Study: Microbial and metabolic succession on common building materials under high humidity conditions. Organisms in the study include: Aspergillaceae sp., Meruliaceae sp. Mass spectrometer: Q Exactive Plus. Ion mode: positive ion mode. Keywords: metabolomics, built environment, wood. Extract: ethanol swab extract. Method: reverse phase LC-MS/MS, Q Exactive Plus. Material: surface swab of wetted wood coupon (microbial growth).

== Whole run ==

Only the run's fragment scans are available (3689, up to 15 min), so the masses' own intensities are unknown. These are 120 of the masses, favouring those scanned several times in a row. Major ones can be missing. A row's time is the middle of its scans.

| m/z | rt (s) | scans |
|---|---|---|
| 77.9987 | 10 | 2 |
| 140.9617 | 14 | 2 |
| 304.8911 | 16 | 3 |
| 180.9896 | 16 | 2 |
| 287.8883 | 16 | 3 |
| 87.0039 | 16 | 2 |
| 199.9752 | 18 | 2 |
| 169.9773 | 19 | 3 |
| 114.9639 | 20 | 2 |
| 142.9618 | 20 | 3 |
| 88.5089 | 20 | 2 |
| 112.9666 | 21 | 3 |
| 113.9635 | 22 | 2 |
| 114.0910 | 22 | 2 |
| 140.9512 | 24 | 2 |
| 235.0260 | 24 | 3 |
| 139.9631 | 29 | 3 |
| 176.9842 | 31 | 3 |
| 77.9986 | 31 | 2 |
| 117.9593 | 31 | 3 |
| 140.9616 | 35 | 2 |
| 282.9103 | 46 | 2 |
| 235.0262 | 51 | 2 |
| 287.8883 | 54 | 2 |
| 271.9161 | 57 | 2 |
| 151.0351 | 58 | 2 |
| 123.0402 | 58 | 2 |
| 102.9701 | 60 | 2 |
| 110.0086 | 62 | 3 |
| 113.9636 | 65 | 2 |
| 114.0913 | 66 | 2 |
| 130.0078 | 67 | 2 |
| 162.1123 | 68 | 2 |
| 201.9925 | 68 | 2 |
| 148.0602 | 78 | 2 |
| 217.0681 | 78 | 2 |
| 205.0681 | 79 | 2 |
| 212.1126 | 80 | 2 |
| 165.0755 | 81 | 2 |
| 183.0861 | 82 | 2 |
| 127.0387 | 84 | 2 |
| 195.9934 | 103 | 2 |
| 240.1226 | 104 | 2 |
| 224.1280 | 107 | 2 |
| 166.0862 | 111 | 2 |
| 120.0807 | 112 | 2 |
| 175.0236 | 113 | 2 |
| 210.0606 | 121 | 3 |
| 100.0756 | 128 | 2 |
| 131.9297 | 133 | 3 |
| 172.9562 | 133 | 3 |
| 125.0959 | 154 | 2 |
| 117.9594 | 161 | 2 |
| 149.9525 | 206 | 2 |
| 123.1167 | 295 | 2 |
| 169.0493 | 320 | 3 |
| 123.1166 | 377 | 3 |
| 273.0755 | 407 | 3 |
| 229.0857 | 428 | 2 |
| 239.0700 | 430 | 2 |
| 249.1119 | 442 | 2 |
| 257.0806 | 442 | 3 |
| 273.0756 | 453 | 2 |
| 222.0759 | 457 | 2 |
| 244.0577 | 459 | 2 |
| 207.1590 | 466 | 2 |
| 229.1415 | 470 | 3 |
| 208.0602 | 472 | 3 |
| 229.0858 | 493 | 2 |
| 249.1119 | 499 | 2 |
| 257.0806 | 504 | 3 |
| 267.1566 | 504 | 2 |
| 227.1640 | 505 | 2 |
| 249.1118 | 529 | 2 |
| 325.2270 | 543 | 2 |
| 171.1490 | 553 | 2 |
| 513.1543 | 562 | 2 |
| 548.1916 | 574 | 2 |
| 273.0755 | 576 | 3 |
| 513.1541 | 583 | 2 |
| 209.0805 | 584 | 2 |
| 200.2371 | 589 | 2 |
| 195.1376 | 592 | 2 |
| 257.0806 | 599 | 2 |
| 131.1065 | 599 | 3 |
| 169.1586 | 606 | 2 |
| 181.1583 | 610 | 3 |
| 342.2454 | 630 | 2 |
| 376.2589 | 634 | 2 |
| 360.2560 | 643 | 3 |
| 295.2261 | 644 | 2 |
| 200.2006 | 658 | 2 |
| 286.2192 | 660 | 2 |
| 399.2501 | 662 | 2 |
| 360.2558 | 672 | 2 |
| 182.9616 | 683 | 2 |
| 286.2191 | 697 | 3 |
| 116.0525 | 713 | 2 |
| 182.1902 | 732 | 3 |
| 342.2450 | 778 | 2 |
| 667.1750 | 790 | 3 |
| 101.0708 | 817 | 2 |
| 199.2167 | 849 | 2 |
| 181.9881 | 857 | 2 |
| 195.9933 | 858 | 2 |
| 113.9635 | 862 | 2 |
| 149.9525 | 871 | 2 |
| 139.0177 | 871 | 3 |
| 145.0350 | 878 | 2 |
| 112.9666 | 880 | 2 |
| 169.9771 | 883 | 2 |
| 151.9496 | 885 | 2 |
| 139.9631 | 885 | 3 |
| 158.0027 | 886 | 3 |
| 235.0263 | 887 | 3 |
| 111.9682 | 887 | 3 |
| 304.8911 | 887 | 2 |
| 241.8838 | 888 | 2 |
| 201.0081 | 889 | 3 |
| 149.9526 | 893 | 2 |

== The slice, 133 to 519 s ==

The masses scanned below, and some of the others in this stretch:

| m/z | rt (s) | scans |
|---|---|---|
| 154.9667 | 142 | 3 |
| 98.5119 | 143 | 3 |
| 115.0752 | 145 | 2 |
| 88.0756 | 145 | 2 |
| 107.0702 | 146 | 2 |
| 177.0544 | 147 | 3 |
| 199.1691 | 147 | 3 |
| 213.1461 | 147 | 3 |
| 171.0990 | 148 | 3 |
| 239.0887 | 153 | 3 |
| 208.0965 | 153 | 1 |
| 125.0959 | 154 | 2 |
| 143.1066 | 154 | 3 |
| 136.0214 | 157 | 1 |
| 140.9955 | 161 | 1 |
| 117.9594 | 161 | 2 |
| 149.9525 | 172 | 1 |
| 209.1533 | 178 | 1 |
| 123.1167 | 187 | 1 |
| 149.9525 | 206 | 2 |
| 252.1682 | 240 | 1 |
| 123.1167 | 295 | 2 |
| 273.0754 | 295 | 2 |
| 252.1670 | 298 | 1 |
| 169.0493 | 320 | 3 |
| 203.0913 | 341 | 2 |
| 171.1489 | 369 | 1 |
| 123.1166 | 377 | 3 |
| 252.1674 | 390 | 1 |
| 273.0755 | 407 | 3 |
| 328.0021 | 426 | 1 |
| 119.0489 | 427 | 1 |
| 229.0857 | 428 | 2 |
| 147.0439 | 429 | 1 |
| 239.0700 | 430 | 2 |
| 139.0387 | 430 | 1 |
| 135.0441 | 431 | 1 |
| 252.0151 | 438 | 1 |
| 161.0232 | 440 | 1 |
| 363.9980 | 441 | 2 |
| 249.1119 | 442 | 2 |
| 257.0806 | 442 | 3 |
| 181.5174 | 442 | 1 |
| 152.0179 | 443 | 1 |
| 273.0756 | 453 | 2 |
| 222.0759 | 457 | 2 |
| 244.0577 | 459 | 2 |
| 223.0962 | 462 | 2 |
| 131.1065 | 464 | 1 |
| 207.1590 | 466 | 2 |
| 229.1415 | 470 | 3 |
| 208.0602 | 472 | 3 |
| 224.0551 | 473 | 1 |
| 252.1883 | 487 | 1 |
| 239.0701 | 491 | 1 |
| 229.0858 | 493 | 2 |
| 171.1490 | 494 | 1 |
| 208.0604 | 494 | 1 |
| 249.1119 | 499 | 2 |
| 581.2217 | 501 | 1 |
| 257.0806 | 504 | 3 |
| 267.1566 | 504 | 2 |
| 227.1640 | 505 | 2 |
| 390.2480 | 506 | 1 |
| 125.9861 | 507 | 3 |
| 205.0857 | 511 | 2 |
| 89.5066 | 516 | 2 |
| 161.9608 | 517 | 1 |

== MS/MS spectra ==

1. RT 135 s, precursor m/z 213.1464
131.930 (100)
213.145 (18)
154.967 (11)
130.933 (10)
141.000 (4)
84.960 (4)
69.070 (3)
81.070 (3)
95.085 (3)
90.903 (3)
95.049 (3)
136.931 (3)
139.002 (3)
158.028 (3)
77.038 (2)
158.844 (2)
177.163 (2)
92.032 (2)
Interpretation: The ion is C10H22NaO3+. This ion alone may not settle the call. Much of the strong signal is not assigned to this ion.

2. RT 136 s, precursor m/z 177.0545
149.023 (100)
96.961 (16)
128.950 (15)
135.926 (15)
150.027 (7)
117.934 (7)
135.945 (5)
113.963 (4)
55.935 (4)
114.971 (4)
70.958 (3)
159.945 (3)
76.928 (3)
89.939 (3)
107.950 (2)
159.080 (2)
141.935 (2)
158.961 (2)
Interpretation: [M+H-H2O]+ of C10H10O4; best candidate, uncertain: Monoethyl phthalate, CCOC(=O)c1ccccc1C(=O)O. Estimated probability 0.52.
Ranked candidates for C10H10O4 [M+H-H2O]+: Monoethyl phthalate, CCOC(=O)c1ccccc1C(=O)O 52%; none of these 48%
Peak formulas, by exact mass: 149.023 C8H5O3+

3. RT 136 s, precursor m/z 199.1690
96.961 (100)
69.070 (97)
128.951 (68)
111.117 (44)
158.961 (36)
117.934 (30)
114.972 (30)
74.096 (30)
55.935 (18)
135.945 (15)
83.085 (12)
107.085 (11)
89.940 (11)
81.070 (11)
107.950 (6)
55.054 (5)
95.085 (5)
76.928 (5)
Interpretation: Likely formula C12H22O2 ([M+H]+, ion C12H23O2+). Much of the strong signal is not assigned to this ion.

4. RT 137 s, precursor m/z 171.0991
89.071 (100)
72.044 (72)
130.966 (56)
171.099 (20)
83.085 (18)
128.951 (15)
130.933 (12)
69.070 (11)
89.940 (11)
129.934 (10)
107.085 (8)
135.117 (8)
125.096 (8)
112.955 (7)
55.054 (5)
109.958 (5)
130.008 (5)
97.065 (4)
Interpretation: The ion is C7H16NaO3+. This ion alone may not settle the call. Much of the strong signal is not assigned to this ion.

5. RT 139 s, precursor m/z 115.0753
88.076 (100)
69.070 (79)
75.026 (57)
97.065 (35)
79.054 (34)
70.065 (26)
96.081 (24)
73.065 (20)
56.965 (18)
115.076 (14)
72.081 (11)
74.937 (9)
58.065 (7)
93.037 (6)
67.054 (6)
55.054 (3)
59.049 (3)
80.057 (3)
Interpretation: Losses from the precursor: H2O to 97.065, 2 H2O to 79.054, C2H2O to 73.065, CH2O2 to 69.070. By mass alone: 97.065 C6H9O+, 73.065 C4H9O+, 70.065 C4H8N+, 69.070 C5H9+, 67.054 C5H7+, 58.065 C3H8N+. No formula scored well. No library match.

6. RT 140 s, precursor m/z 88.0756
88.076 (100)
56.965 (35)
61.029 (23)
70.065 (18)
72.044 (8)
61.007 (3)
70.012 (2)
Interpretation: Likely formula C4H9NO ([M+H]+, ion C4H10NO+).

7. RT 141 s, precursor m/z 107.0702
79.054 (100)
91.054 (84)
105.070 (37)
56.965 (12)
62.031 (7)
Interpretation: The ion is C4H11O3+. Much of the strong signal is not assigned to this ion.

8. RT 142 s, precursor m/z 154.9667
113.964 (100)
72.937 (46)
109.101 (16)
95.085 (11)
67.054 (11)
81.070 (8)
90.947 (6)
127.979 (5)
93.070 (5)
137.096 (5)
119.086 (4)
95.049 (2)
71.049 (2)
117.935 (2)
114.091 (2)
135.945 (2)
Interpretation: Reads as inorganic or metal-containing ion. Estimated probability 0.80.

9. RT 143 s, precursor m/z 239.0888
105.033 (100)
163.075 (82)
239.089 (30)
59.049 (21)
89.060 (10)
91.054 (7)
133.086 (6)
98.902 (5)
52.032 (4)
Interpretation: [M+Na]+ of C10H16O5; best candidate, uncertain: Lactone G (AA-DEG), O=C1CCCCC(=O)OCCOCCO1. This ion alone may not settle the call. Estimated probability 0.62.
Peak formulas, by exact mass: 59.049 C3H7O+; 89.060 C4H9O2+; 91.054 C7H7+; 105.033 C7H5O+; 133.086 C6H13O3+; 163.075 C10H11O2+; 239.089 C10H16NaO5+ precursor

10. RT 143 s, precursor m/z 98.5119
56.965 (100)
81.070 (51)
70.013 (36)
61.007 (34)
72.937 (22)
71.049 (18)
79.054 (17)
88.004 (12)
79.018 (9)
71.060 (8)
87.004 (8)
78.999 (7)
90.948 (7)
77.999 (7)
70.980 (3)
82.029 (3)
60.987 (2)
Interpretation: No formula scored well. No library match.

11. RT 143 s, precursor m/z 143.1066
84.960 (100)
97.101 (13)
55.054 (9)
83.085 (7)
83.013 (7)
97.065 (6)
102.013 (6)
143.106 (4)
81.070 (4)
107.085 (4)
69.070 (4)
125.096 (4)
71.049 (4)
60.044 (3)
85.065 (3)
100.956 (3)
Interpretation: Likely formula C8H14O2 ([M+H]+, ion C8H15O2+). Much of the strong signal is not assigned to this ion.

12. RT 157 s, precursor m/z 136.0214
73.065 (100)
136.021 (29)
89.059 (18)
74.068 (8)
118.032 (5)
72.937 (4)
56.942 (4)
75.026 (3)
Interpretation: No formula scored well. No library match.

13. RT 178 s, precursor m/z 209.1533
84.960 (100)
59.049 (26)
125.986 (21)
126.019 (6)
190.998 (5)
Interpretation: The ion is C13H21O2+. A better scan would help confirm this. Much of the strong signal is not assigned to this ion.

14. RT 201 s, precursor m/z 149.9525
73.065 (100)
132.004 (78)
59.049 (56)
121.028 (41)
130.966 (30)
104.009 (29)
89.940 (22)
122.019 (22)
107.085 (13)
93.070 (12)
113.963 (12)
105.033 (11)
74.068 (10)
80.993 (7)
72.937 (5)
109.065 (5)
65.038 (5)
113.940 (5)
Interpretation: No formula scored well. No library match.

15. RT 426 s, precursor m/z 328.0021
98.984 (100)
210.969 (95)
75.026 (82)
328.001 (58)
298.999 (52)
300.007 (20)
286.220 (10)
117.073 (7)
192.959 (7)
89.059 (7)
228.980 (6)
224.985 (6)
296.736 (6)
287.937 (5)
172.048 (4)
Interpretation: Losses from the precursor: CO to 300.007. By mass alone: 89.059 C4H9O2+. No formula scored well. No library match.

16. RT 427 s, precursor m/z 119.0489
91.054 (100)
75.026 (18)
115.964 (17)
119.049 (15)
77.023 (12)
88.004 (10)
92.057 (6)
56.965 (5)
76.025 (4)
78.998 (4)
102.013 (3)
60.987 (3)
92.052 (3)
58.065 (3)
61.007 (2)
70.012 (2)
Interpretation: The ion is C8H7O+. May be an in-source fragment. Estimated probability 0.95.
Peak formulas, by exact mass: 91.054 C7H7+; 119.049 C8H7O+ precursor

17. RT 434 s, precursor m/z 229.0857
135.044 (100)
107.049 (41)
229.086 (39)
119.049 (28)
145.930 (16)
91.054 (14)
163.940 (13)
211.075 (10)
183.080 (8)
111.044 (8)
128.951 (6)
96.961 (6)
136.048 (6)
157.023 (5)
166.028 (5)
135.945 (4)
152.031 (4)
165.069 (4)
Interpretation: The ion is C14H13O3+. Estimated probability 1.00. Class: Stilbenes.
Peak formulas, by exact mass: 91.054 C7H7+; 107.049 C7H7O+; 111.044 C6H7O2+; 119.049 C8H7O+; 135.044 C8H7O2+; 183.080 C13H11O+; 211.075 C14H11O2+; 229.086 C14H13O3+ precursor

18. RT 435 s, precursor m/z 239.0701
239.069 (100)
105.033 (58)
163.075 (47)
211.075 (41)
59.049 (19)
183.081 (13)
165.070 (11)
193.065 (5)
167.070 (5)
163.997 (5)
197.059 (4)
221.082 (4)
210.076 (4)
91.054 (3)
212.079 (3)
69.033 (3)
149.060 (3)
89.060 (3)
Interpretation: The ion is C15H11O3+. Estimated probability 1.00.
Peak formulas, by exact mass: 69.033 C4H5O+; 91.054 C7H7+; 105.033 C7H5O+; 165.070 C13H9+; 183.081 C13H11O+; 193.065 C14H9O+; 197.059 C13H9O2+; 211.075 C14H11O2+; 239.069 C15H11O3+ precursor

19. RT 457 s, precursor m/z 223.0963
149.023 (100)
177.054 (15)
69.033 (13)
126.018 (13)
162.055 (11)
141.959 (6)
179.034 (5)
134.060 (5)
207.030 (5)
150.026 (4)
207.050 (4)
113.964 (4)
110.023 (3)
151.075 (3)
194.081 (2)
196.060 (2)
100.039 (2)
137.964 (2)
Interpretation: Likely formula C12H14O4 ([M+H]+, ion C12H15O4+). Estimated probability 0.97.
Ranked candidates for C12H14O4 [M+H]+: Diethyl phthalate, CCOC(=O)c1ccccc1C(=O)OCC 48%; Monobutyl phthalate, CCCCOC(=O)c1ccccc1C(=O)O 9%; none of these 43%
Peak formulas, by exact mass: 69.033 C4H5O+; 149.023 C8H5O3+; 177.054 C10H9O3+; 179.034 C9H7O4+

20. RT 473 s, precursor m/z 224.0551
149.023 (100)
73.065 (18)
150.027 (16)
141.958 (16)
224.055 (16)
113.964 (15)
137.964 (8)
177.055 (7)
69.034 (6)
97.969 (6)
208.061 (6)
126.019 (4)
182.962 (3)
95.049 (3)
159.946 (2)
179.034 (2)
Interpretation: The ion is C10H10NO5+. Estimated probability 0.99.
Peak formulas, by exact mass: 69.034 C4H5O+; 149.023 C8H5O3+; 224.055 C10H10NO5+ precursor

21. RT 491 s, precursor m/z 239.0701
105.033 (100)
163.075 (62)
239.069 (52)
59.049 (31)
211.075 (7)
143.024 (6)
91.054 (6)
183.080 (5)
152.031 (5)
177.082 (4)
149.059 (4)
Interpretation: The ion is C15H11O3+. Estimated probability 0.98.
Peak formulas, by exact mass: 91.054 C7H7+; 105.033 C7H5O+; 183.080 C13H11O+; 211.075 C14H11O2+; 239.069 C15H11O3+ precursor

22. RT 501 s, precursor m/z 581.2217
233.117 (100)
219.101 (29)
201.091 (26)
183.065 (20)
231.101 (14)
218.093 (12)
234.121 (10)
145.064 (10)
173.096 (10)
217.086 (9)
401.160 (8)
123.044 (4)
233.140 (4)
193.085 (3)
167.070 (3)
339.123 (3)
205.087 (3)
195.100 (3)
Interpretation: The ion is C28H37O13+. Estimated probability 0.99.
Peak formulas, by exact mass: 123.044 C7H7O2+; 145.064 C10H9O+; 173.096 C12H13O+; 183.065 C9H11O4+; 201.091 C13H13O2+; 217.086 C13H13O3+; 218.093 C13H14O3+•; 219.101 C13H15O3+; 231.101 C14H15O3+; 233.117 C14H17O3+; 401.160 C22H25O7+

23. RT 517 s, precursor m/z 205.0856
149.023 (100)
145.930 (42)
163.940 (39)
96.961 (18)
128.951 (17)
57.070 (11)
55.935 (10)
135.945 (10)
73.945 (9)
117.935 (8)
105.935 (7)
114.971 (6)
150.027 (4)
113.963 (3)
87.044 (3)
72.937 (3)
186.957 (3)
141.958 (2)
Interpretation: [M+H-H2O]+ of C12H14O4; best candidate, uncertain: Monobutyl phthalate, CCCCOC(=O)c1ccccc1C(=O)O. Much of the strong signal is not assigned to this ion.

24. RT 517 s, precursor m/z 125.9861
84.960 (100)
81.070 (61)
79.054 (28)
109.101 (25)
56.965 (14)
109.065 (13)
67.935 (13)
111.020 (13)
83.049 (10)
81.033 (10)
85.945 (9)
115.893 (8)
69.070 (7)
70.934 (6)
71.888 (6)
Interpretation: No formula scored well. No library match.

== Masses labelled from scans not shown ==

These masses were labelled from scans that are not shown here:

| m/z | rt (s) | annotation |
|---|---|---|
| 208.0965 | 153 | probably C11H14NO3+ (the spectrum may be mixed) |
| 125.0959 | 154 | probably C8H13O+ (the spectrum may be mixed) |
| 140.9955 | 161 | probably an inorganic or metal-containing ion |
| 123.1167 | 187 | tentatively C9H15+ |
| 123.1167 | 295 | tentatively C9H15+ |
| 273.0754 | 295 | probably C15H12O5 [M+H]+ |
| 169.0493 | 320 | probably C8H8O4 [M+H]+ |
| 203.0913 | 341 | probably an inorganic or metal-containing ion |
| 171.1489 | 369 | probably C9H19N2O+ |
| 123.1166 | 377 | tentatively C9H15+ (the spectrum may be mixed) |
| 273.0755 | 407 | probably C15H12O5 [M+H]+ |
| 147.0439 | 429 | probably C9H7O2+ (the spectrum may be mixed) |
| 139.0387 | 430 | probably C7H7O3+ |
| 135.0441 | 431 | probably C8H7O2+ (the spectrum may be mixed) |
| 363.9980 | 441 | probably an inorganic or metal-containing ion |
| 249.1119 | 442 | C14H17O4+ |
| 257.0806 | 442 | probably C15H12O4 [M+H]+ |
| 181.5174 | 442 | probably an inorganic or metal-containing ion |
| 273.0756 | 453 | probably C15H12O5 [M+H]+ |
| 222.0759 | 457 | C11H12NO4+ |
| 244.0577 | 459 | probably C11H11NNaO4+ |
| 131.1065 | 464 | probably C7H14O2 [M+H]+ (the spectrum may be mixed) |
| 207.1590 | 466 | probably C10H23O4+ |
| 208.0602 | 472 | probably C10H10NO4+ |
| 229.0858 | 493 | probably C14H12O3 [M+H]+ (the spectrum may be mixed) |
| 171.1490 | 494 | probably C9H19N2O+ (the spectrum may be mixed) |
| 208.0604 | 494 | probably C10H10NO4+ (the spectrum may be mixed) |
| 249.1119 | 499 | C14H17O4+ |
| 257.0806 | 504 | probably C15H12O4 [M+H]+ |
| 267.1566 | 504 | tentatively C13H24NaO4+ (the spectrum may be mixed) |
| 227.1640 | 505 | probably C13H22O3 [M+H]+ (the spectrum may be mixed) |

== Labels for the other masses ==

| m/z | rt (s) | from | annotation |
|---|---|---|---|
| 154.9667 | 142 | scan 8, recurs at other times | probably an inorganic or metal-containing ion (perhaps background, or a peak's tail) |
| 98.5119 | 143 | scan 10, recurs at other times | unassigned (perhaps background, or a peak's tail) |
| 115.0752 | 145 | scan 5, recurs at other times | unassigned (perhaps background, or a peak's tail) |
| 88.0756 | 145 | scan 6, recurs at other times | probably C4H9NO [M+H]+ (perhaps background, or a peak's tail) |
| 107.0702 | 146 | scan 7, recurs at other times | probably C4H11O3+ (the spectrum may be mixed) (perhaps background, or a peak's tail) |
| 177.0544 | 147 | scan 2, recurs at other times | tentatively Monoethyl phthalate, C10H10O4 [M+H-H2O]+, usually a lab contaminant (perhaps background, or a peak's tail) |
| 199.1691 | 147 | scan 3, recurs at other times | probably C12H22O2 [M+H]+ (the spectrum may be mixed) (perhaps background, or a peak's tail) |
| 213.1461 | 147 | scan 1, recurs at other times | probably C10H22NaO3+ (the spectrum may be mixed) (perhaps background, or a peak's tail) |
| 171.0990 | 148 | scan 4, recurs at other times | probably C7H16NaO3+ (the spectrum may be mixed) (perhaps background, or a peak's tail) |
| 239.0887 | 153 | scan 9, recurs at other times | tentatively Lactone G (AA-DEG), C10H16O5 [M+Na]+, usually a lab contaminant (perhaps background, or a peak's tail) |
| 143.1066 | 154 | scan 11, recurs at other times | probably C8H14O2 [M+H]+ (the spectrum may be mixed) (perhaps background, or a peak's tail) |
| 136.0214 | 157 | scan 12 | unassigned |
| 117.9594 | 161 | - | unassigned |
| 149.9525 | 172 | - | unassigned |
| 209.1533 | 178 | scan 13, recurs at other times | probably C13H21O2+ (the spectrum may be mixed) (perhaps background, or a peak's tail) |
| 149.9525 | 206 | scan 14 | unassigned |
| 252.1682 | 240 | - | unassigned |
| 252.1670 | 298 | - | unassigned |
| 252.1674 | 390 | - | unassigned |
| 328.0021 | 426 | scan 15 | unassigned |
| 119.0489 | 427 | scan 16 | probably C8H7O+ |
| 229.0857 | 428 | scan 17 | C14H13O3+ |
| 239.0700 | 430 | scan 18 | C15H11O3+ |
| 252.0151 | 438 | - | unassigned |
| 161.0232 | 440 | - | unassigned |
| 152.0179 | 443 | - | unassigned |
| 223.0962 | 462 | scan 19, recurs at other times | probably C12H14O4 [M+H]+ (perhaps background, or a peak's tail) |
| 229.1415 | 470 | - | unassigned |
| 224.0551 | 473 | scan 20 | C10H10NO5+ |
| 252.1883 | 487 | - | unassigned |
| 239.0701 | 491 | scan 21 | C15H11O3+ |
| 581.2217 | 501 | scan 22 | C28H37O13+ |
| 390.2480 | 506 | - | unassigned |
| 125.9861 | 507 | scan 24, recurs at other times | unassigned (perhaps background, or a peak's tail) |
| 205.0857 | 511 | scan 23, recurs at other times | tentatively Monobutyl phthalate, C12H14O4 [M+H-H2O]+ (the spectrum may be mixed), usually a lab contaminant (perhaps background, or a peak's tail) |
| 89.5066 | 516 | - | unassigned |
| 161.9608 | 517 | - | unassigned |